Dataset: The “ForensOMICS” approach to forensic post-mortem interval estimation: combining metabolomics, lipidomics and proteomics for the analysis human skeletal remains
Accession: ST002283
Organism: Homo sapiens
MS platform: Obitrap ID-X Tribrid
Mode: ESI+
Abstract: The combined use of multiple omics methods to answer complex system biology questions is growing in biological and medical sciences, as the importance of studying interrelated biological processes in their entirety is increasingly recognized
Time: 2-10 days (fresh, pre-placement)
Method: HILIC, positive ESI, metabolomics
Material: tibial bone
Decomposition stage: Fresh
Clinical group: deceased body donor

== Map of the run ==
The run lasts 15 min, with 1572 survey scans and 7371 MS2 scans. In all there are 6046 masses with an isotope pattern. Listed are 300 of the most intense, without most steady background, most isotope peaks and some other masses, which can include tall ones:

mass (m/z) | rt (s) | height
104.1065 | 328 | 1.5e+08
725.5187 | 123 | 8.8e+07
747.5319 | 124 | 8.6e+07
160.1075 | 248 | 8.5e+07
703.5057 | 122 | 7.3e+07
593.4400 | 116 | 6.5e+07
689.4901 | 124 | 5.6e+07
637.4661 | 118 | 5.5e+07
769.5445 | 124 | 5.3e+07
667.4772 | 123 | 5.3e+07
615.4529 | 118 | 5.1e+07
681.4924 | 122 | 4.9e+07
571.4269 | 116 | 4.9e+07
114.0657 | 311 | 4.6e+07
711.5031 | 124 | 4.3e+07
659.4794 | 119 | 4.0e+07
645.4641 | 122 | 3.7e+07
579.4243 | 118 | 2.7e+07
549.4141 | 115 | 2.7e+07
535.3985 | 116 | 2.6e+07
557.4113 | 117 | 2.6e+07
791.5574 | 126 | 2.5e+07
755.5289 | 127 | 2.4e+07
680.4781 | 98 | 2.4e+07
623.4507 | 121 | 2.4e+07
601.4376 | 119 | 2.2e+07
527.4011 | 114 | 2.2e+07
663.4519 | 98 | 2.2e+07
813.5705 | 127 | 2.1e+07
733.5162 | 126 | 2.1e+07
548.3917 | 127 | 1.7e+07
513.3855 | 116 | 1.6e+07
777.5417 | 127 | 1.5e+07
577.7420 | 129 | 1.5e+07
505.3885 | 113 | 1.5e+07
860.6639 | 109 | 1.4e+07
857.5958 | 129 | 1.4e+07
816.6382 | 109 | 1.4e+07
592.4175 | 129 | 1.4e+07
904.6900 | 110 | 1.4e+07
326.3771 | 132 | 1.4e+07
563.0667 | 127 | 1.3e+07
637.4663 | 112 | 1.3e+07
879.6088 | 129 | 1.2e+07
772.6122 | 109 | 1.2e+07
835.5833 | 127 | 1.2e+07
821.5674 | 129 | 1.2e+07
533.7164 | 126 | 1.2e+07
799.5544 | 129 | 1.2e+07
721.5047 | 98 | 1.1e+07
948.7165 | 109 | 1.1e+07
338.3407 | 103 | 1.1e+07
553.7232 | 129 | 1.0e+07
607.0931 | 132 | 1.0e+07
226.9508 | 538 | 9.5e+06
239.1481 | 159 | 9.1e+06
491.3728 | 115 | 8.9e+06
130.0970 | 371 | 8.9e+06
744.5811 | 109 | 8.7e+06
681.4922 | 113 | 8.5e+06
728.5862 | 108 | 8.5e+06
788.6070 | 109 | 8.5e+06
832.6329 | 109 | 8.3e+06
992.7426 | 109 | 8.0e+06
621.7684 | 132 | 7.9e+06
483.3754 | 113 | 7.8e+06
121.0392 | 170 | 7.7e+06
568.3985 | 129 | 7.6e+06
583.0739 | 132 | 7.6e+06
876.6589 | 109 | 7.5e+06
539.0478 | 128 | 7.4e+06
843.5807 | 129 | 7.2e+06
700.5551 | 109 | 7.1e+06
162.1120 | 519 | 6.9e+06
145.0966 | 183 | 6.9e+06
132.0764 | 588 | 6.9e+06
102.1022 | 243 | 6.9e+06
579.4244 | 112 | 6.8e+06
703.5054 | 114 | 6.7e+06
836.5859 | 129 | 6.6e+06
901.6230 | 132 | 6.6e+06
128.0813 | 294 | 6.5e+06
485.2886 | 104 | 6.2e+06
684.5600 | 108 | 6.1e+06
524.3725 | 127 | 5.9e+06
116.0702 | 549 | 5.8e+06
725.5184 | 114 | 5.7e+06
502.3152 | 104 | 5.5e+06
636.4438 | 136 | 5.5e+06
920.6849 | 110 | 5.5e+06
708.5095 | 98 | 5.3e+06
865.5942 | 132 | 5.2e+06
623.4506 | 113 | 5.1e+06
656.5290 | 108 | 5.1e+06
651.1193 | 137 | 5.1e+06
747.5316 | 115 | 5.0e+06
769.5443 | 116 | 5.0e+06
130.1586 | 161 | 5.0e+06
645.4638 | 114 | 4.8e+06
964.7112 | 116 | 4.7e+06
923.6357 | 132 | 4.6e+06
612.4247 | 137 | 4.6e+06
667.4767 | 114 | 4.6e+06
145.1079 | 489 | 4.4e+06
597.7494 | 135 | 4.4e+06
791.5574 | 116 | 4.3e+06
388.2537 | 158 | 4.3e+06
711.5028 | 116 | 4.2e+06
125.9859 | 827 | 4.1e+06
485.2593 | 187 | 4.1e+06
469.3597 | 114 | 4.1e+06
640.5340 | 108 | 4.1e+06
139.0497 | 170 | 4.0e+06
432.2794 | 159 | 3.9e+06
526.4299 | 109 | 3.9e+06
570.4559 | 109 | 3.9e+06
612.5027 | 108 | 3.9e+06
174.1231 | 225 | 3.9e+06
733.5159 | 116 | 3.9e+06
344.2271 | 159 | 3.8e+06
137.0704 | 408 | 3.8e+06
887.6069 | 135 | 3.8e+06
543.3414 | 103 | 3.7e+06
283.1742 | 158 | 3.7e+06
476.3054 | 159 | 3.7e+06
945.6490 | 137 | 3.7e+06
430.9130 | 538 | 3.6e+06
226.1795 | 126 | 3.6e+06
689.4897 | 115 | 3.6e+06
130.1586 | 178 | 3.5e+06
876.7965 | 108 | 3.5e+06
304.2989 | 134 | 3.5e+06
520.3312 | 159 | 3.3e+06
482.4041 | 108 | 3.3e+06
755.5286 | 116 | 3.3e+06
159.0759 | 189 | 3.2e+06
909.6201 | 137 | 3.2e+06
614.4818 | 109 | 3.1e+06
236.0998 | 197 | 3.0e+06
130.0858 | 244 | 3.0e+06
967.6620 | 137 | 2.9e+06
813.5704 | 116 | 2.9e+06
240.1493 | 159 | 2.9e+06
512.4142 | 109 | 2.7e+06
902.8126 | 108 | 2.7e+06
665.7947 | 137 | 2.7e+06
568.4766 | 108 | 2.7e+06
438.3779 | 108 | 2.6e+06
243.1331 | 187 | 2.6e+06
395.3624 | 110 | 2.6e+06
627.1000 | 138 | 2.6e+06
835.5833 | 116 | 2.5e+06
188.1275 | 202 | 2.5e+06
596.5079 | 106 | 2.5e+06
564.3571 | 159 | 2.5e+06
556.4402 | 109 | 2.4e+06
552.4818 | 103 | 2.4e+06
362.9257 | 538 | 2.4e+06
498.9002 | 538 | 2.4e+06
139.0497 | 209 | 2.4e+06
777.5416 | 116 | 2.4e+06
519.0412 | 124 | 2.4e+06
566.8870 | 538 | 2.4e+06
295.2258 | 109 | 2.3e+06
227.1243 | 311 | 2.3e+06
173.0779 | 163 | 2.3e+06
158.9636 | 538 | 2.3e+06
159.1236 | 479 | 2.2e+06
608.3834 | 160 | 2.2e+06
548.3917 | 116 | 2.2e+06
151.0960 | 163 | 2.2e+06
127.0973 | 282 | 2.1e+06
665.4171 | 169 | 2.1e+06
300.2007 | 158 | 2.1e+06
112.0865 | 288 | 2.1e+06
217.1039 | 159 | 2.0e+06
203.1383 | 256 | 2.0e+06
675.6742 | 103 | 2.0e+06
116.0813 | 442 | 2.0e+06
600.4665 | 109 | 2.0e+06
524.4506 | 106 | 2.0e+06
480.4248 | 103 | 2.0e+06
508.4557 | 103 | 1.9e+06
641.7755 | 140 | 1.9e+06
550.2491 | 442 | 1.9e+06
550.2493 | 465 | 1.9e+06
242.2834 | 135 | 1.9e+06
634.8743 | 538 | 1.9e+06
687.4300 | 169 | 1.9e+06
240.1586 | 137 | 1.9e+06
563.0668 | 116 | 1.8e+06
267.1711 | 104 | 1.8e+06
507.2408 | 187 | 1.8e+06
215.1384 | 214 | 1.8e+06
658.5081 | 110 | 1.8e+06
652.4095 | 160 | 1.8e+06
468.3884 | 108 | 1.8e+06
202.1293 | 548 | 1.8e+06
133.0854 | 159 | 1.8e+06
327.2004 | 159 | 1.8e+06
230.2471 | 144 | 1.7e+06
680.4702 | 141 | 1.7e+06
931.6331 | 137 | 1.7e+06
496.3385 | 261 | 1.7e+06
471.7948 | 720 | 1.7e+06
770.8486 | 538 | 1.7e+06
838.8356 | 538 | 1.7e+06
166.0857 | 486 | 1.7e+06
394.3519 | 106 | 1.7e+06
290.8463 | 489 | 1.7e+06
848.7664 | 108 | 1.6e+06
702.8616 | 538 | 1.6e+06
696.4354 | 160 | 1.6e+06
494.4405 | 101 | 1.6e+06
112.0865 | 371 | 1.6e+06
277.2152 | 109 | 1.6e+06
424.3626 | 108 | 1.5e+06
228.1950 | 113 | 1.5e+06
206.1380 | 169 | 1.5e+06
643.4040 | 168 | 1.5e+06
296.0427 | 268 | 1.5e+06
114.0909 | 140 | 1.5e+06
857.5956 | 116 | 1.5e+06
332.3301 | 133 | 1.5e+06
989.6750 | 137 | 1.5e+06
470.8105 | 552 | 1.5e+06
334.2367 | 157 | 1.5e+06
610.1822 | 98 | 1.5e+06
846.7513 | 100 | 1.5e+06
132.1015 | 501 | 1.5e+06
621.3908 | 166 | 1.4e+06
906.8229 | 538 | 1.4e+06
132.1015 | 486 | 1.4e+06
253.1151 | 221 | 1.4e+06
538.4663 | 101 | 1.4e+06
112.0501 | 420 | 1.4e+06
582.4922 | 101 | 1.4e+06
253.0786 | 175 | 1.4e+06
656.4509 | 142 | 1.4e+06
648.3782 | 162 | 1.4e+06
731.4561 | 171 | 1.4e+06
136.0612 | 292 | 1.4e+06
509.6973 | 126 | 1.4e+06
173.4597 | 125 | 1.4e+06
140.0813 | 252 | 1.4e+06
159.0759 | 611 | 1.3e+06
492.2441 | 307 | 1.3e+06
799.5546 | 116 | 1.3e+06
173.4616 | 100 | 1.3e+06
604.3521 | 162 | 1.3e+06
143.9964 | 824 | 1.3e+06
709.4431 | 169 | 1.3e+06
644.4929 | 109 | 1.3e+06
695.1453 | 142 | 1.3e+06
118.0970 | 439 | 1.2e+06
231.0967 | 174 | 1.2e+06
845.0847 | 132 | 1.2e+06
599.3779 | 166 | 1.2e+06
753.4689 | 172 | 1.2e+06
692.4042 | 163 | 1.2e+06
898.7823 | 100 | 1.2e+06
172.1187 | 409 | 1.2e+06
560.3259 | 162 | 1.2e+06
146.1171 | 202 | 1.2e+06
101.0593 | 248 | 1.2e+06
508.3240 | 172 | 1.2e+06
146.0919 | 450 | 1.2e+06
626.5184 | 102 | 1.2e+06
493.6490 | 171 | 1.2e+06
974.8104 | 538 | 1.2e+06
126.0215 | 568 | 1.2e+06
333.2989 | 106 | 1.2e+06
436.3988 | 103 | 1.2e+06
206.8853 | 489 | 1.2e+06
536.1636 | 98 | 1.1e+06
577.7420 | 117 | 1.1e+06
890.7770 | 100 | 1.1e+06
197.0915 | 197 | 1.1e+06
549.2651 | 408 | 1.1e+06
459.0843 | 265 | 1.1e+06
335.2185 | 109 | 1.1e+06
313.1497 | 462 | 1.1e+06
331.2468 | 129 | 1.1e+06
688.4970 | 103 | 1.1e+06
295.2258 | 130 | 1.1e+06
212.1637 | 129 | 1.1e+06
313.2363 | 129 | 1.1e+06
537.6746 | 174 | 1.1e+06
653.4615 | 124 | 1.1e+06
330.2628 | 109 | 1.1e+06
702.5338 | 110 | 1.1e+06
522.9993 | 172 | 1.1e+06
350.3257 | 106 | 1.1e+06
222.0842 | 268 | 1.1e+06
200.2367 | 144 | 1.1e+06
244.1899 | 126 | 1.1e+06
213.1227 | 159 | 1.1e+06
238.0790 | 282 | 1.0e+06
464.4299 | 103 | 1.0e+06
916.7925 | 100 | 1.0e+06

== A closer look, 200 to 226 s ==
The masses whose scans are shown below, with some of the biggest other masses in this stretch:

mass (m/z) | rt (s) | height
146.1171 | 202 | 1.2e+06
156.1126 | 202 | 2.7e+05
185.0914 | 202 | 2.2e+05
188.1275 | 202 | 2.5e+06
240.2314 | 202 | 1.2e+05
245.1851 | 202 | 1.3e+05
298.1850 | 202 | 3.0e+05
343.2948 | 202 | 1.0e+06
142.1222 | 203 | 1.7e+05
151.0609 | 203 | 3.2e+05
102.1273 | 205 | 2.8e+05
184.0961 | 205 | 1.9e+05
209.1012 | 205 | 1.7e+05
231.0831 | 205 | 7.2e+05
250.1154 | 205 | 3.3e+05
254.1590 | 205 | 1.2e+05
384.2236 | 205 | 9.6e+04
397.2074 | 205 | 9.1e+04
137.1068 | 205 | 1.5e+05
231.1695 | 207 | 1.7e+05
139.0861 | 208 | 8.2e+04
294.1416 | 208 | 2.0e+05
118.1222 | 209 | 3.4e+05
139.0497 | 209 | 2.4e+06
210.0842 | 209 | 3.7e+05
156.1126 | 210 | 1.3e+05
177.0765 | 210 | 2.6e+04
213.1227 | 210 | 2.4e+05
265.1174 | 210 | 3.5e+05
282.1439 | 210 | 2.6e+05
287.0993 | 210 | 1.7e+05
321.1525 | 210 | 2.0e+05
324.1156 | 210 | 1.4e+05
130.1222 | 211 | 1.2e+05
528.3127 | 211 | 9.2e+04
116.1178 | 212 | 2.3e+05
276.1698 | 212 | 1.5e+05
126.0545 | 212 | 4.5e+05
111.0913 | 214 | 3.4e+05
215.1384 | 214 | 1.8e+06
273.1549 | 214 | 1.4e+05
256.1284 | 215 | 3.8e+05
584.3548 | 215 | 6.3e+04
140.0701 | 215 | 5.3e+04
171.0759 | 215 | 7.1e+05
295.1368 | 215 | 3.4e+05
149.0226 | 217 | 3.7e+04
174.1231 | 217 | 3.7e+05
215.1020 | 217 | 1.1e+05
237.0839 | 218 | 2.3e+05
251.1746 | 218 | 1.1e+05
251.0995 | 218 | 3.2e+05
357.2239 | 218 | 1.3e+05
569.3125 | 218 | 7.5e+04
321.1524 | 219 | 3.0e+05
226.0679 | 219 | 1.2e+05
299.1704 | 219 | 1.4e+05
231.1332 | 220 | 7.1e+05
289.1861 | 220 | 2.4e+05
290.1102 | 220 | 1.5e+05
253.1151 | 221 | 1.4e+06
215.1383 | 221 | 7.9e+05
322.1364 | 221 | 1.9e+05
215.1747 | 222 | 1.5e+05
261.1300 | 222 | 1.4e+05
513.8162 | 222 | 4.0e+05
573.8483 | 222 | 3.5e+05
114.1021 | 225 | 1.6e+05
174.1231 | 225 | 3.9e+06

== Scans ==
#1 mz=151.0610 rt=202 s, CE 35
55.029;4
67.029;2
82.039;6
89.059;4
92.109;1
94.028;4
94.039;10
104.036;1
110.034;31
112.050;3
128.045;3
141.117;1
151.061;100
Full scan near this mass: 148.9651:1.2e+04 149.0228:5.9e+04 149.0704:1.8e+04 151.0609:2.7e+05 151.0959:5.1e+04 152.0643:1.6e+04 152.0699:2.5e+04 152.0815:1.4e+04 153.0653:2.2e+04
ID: Ion formula C6H7N4O+; adduct and structure open. Estimated probability 1.00. Likely class: Imidazopyrimidines.
Assigned peaks:
55.029 C2H3N2+
67.029 C3H3N2+
82.039 C3H4N3+
94.028 C5H4NO+
94.039 C4H4N3+
110.034 C4H4N3O+
112.050 C4H6N3O+
151.061 precursor

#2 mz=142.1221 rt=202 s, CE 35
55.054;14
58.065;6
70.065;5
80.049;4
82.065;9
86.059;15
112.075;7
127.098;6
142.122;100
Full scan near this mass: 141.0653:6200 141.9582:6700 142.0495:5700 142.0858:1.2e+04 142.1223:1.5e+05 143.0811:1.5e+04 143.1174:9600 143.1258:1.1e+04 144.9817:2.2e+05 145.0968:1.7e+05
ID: Ion formula C8H16NO+; adduct and structure open. Possibly formed in the source. Estimated probability 1.00.
Assigned peaks:
55.054 C4H7+
58.065 C3H8N+
70.065 C4H8N+
80.049 C5H6N+
82.065 C5H8N+
86.059 C4H8NO+
112.075 C6H10NO+
142.122 precursor

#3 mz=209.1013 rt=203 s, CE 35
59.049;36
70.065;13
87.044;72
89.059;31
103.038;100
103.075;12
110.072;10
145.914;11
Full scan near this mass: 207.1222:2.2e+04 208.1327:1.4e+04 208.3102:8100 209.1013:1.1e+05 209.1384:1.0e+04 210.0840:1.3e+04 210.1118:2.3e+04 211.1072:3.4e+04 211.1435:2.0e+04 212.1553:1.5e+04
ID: C8H17O6+ fits the precursor's mass; [M+H]+ of C8H16O6. Structure not assigned.
Assigned peaks:
59.049 C3H7O+
87.044 C4H7O2+
89.059 C4H9O2+
103.038 C4H7O3+
103.075 C5H11O2+

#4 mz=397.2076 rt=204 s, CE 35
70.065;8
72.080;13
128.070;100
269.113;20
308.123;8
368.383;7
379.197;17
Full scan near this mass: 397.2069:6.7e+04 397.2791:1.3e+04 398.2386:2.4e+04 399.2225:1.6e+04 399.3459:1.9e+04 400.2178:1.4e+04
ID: Best ion formula, uncertain: C18H29N4O6+. Estimated probability 0.66.
Assigned peaks:
70.065 C4H8N+
72.080 C4H10N+
128.070 C6H10NO2+
269.113 C12H17N2O5+
308.123 C14H18N3O5+
379.197 C18H27N4O5+

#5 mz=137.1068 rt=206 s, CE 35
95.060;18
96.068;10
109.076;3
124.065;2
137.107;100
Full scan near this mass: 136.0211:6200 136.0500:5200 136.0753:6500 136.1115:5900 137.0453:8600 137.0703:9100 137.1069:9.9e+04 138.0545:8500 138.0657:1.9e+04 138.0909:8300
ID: Ion formula C8H13N2+; adduct and structure open. Estimated probability 1.00.
Assigned peaks:
95.060 C5H7N2+
109.076 C6H9N2+
137.107 precursor

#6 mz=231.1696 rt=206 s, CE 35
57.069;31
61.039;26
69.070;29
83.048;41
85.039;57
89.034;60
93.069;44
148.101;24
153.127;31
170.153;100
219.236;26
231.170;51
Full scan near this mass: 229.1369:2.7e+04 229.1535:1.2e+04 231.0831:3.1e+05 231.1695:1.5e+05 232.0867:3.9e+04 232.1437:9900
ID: Best ion formula, uncertain: C11H23N2O3+. Estimated probability 0.86. The spectrum may be mixed.
Assigned peaks:
57.069 C4H9+
69.070 C5H9+
83.048 C5H7O+
85.039 C3H5N2O+
89.034 C2H5N2O2+
93.069 C7H9+
153.127 C10H17O+
170.153 C10H20NO+
231.170 precursor
Candidates for C11H22N2O3 [M+H]+, with the chance of each:
CCCC(C)CC(CNC(N)=O)CC(=O)O (in silico): 0.12
not listed: 0.88

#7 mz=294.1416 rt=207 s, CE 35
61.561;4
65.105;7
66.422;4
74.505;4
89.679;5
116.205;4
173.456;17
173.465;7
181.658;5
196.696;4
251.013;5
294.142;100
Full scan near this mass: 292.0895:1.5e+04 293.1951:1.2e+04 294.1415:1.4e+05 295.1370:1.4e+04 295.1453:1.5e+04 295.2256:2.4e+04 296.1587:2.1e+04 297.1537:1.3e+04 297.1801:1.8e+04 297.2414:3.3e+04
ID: Ion formula C12H21N3NaO4+; adduct and structure open. Another ion of the same compound would help confirm this.

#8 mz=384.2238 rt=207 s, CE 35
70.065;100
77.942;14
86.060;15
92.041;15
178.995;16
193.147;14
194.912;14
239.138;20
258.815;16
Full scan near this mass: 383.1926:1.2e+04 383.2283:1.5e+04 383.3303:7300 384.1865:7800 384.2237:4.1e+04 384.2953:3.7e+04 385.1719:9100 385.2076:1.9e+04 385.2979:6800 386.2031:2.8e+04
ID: Unknown. The spectrum may be mixed.

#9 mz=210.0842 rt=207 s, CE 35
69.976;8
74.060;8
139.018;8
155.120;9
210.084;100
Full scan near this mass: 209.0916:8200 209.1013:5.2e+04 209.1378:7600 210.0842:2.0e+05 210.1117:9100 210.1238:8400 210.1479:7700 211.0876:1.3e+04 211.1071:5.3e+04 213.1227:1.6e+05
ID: Ion formula C7H13N3NaO3+; adduct and structure open. Another ion of the same compound would help confirm this.

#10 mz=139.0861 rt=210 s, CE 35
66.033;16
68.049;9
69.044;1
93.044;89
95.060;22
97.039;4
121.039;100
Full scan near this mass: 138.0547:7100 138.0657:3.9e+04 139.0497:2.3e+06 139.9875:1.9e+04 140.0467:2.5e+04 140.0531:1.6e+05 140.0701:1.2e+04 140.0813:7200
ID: C7H11N2O+; most likely C7H10N2O as [M+H]+. No structure assigned. Estimated probability 0.78. The spectrum may be mixed.
Assigned peaks:
66.033 C4H4N+
68.049 C4H6N+
93.044 C5H5N2+
95.060 C5H7N2+
97.039 C4H5N2O+

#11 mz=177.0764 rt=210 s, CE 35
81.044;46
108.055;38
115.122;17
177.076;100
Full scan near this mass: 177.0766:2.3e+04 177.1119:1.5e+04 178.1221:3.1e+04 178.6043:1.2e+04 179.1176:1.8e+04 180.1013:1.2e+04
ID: C8H9N4O+; most likely C8H8N4O as [M+H]+. No structure assigned. Estimated probability 0.82.
Assigned peaks:
81.044 C4H5N2+
108.055 C5H6N3+
177.076 precursor

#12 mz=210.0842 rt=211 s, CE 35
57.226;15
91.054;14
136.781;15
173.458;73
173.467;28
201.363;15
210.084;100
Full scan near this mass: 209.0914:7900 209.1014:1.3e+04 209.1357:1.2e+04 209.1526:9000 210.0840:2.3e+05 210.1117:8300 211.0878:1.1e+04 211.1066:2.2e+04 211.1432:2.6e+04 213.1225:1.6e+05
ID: Ion formula C7H13N3NaO3+; adduct and structure open. Another ion of the same compound would help confirm this. Much of the strong signal is not assigned to this ion.

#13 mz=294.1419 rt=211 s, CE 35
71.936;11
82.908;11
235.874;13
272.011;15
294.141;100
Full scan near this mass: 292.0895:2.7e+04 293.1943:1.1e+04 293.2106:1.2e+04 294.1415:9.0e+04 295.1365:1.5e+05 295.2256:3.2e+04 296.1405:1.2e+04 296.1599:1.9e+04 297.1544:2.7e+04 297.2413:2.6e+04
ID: Ion formula C12H21N3NaO4+; adduct and structure open. Another ion of the same compound would help confirm this.

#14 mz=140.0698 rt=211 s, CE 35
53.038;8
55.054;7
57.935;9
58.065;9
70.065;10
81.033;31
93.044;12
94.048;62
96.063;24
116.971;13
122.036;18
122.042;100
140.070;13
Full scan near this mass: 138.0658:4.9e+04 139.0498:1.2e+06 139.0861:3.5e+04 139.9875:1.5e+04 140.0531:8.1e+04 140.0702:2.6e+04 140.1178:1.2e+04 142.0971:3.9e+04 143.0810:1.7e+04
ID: Best ion formula, uncertain: C7H10NO2+. Much of the strong signal is not assigned to this ion. The spectrum may be mixed.

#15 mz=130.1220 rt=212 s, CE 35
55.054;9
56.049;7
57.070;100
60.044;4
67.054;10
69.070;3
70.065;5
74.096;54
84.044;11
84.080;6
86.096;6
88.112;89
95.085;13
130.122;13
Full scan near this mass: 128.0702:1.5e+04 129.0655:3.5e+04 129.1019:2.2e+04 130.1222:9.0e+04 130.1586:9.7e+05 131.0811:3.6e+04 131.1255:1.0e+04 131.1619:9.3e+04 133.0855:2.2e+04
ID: C7H16NO+; most likely C7H15NO as [M+H]+. No structure assigned. Estimated probability 0.88. The spectrum may be mixed.
Assigned peaks:
55.054 C4H7+
56.049 C3H6N+
57.070 C4H9+
60.044 C2H6NO+
67.054 C5H7+
70.065 C4H8N+
74.096 C4H12N+
84.080 C5H10N+
86.096 C5H12N+
88.112 C5H14N+
95.085 C7H11+
130.122 precursor

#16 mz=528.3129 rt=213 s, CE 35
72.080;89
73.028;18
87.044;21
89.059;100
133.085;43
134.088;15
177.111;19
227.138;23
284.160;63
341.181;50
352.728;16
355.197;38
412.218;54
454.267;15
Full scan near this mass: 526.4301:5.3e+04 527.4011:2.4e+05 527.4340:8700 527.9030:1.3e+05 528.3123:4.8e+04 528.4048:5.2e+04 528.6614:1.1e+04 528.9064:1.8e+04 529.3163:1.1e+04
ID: No annotation. The spectrum may be mixed.

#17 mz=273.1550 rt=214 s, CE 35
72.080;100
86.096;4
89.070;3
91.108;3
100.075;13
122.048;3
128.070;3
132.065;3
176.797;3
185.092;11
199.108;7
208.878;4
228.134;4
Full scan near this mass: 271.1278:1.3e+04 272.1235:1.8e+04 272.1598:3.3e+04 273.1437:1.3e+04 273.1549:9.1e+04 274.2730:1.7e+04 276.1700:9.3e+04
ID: C11H21N4O4+; most likely C11H20N4O4 as [M+H]+. No structure assigned. Estimated probability 0.80.
Assigned peaks:
72.080 C4H10N+
100.075 C5H10NO+
185.092 C8H13N2O3+
Candidates for C11H20N4O4 [M+H]+, with the chance of each:
CC(NC(=O)C(NC=O)C(C)C)C(=O)NCC(N)=O (in silico): 0.13
not listed: 0.87

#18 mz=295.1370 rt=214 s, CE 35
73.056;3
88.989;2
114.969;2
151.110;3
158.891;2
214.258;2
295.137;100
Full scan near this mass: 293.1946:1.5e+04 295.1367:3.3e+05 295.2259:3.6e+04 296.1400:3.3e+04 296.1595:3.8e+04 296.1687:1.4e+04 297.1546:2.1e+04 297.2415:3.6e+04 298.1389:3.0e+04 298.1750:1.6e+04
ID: Comes out with scan 17, and together they fit one molecule, C11H20N4O4, as [M+H]+ there and [M+Na]+ here. That would make the ion C11H20N4NaO4+.

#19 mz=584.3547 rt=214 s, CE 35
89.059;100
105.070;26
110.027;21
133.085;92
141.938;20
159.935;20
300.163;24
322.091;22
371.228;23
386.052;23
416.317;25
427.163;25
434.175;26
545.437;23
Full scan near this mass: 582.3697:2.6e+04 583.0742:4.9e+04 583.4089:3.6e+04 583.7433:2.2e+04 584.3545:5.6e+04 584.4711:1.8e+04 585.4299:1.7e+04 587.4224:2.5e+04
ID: No confident match or formula.

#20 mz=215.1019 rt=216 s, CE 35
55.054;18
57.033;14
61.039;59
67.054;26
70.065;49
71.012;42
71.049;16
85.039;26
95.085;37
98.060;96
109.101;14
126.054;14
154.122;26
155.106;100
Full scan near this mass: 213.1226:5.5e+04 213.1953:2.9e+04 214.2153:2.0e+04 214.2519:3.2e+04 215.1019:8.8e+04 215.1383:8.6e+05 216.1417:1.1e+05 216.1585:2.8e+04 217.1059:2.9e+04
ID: Ion formula C9H15N2O4+; adduct and structure open. Estimated probability 0.99. The spectrum may be mixed.
Assigned peaks:
55.054 C4H7+
57.033 C3H5O+
67.054 C5H7+
70.065 C4H8N+
71.012 C3H3O2+
71.049 C4H7O+
85.039 C3H5N2O+
95.085 C7H11+
98.060 C5H8NO+
109.101 C8H13+
126.054 C6H8NO2+

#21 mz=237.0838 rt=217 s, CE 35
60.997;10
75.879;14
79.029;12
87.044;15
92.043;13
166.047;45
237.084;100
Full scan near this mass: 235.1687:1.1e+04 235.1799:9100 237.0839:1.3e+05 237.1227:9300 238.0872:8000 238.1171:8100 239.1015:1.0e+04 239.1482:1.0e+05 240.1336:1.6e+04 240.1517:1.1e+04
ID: Best ion formula, uncertain: C9H14N2NaO4+. A better scan would help confirm this. Estimated probability 0.82.
Assigned peaks:
79.029 C4H3N2+
87.044 C4H7O2+
166.047 C6H9NNaO3+
237.084 precursor

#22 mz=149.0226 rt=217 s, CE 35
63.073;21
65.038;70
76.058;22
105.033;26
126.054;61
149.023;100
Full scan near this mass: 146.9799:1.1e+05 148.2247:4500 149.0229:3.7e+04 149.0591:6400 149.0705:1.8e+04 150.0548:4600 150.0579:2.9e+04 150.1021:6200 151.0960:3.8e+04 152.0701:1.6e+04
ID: Ion formula C8H5O3+; adduct and structure open.

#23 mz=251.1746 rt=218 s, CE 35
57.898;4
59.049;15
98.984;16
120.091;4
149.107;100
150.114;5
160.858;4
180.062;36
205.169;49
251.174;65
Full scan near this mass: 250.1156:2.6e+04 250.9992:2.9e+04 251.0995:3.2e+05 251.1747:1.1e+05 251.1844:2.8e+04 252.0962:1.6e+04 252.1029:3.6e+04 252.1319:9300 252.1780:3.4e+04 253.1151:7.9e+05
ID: C14H23N2O2+; most likely C14H22N2O2 as [M+H]+. No structure assigned. Estimated probability 0.78. The spectrum may be mixed.
Assigned peaks:
59.049 C3H7O+
149.107 C9H13N2+
205.169 C13H21N2+
251.174 precursor

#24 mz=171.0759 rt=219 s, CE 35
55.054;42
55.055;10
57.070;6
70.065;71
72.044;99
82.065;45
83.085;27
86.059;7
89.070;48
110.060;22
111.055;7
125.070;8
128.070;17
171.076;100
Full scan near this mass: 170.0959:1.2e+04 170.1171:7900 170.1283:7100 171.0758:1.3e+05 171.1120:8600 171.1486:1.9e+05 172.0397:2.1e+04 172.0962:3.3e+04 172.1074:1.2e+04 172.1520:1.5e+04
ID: Ion formula C7H11N2O3+; adduct and structure open. Estimated probability 0.99.
Assigned peaks:
55.054 C4H7+
57.070 C4H9+
70.065 C4H8N+
72.044 C3H6NO+
82.065 C5H8N+
83.085 C6H11+
86.059 C4H8NO+
89.070 C3H9N2O+
110.060 C6H8NO+
111.055 C5H7N2O+
125.070 C6H9N2O+
128.070 C6H10NO2+
171.076 precursor

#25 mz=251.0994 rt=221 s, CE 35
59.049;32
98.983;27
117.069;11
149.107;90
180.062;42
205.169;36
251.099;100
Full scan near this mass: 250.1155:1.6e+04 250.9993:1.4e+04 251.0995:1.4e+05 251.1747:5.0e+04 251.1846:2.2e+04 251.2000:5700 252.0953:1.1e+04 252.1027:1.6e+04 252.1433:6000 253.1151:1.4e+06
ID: C10H16N2NaO4+; most likely C10H16N2O4 as [M+Na]+. No structure assigned. Another ion of the same compound would help confirm this. Estimated probability 0.93.
Assigned peaks:
59.049 C3H7O+
117.069 C9H9+
149.107 C9H13N2+
180.062 C7H11NNaO3+
251.099 precursor

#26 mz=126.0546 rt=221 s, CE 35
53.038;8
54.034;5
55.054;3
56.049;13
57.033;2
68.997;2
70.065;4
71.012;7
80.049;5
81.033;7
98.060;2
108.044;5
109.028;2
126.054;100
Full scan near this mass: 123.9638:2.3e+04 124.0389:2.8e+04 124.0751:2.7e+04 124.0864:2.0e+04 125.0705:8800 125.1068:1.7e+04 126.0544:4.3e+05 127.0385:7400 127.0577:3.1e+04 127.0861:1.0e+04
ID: Ion formula C6H8NO2+; adduct and structure open. Estimated probability 1.00.
Assigned peaks:
53.038 C4H5+
54.034 C3H4N+
55.054 C4H7+
56.049 C3H6N+
57.033 C3H5O+
68.997 C3HO2+
70.065 C4H8N+
71.012 C3H3O2+
80.049 C5H6N+
81.033 C5H5O+
98.060 C5H8NO+
108.044 C6H6NO+
109.028 C6H5O2+
126.054 precursor

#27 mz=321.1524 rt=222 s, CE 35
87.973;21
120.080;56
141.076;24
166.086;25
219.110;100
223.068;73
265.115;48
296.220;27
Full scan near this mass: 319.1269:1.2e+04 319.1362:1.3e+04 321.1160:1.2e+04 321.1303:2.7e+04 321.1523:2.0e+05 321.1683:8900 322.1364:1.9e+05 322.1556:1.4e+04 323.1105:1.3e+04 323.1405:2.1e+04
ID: C13H22N4NaO4+; most likely C13H22N4O4 as [M+Na]+. No structure assigned. Another ion of the same compound would help confirm this. Estimated probability 0.90.
Assigned peaks:
120.080 C8H10N+
141.076 C5H9N4O+
166.086 C9H12NO2+
219.110 C10H16N2NaO2+
223.068 C8H12N2NaO4+
265.115 C11H18N2NaO4+

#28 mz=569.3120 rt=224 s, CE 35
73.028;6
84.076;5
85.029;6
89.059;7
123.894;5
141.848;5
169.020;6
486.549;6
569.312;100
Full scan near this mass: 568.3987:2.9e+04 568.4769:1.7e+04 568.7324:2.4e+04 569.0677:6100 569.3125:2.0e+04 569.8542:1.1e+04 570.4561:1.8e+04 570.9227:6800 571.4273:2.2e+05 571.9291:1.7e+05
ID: Best ion formula, uncertain: C24H50NaO13+. A better scan would help confirm this. The spectrum may be mixed.

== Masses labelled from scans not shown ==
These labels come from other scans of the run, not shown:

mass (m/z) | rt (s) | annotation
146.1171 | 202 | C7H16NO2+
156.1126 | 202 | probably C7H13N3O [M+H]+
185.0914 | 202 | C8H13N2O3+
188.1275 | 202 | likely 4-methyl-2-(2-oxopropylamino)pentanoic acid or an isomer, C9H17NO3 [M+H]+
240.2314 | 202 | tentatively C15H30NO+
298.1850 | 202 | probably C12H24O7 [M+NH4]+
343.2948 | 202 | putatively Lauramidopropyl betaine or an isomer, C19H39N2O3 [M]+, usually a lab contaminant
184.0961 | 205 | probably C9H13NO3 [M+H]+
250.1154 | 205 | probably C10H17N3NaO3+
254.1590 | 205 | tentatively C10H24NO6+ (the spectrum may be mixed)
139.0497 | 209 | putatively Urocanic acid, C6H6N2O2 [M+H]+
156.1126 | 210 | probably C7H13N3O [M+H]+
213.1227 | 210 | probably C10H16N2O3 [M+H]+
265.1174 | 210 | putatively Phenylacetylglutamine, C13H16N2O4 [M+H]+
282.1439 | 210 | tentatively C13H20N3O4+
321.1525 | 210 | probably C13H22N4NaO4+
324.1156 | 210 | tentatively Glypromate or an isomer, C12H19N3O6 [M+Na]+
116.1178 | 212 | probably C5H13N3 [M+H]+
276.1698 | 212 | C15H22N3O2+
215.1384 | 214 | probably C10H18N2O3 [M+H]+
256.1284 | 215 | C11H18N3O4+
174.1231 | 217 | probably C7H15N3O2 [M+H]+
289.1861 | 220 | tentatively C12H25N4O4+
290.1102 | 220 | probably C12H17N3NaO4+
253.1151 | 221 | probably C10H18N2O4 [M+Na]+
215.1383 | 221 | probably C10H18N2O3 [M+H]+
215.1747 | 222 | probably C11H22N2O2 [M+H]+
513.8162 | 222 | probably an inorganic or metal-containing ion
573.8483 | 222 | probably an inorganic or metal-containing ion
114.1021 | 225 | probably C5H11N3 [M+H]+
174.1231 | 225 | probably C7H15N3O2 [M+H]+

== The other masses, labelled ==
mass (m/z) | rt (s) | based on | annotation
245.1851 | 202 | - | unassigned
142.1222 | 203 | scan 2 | C8H16NO+
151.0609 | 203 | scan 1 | C6H7N4O+
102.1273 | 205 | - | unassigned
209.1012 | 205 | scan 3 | probably C8H16O6 [M+H]+
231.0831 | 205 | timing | probably [M+Na]+ of the molecule that gives 209.1012 (C8H16O6)
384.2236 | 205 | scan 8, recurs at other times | unassigned (perhaps background, or a peak's tail)
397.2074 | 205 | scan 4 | tentatively C18H29N4O6+
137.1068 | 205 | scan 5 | C8H13N2+
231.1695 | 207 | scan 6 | tentatively C11H23N2O3+ (the spectrum may be mixed)
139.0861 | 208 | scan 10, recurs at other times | probably C7H10N2O [M+H]+ (the spectrum may be mixed) (perhaps background, or a peak's tail)
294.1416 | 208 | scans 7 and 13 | probably C12H21N3NaO4+
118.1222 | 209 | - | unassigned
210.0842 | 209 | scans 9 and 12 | probably C7H13N3NaO3+
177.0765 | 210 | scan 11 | probably C8H8N4O [M+H]+
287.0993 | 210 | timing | probably [M+Na]+ of the molecule that gives 265.1174 (putatively Phenylacetylglutamine)
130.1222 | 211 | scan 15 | probably C7H15NO [M+H]+ (the spectrum may be mixed)
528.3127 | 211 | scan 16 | unassigned
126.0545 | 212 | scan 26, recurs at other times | C6H8NO2+ (perhaps background, or a peak's tail)
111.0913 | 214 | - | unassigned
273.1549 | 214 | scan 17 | probably C11H20N4O4 [M+H]+
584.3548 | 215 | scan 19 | unassigned
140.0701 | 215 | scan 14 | tentatively C7H10NO2+ (the spectrum may be mixed)
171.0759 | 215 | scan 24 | C7H11N2O3+
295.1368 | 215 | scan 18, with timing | probably [M+Na]+ of the molecule that gives 273.1549 (C11H20N4O4)
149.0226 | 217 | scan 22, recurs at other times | probably C8H5O3+ (perhaps background, or a peak's tail)
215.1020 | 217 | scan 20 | C9H15N2O4+ (the spectrum may be mixed)
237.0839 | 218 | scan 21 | tentatively C9H14N2NaO4+
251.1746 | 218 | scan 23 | probably C14H22N2O2 [M+H]+ (the spectrum may be mixed)
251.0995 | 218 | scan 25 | probably C10H16N2O4 [M+Na]+
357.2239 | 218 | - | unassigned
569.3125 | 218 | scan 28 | tentatively C24H50NaO13+ (the spectrum may be mixed)
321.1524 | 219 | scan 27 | probably C13H22N4O4 [M+Na]+
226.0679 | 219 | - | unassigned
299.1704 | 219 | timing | probably [M+H]+ of the molecule that gives 321.1524 (C13H22N4O4)
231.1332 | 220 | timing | probably [M+H]+ of the molecule that gives 253.1151 (C10H18N2O4)
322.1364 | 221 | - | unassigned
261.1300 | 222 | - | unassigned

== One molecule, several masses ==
- At 205 s, 2 masses probably come from one molecule, C8H16O6: 209.1012 [M+H]+ and 231.0831 [M+Na]+.
- At 210 s, 2 masses probably come from one molecule, putatively Phenylacetylglutamine (C13H16N2O4): 265.1174 [M+H]+ and 287.0993 [M+Na]+.
- At 214 s, 2 masses probably come from one molecule, C11H20N4O4: 273.1549 [M+H]+ and 295.1368 [M+Na]+.
- At 219 s, 2 masses probably come from one molecule, C13H22N4O4: 321.1524 [M+Na]+ and 299.1704 [M+H]+.
- At 221 s, 2 masses probably come from one molecule, C10H18N2O4: 253.1151 [M+Na]+ and 231.1332 [M+H]+.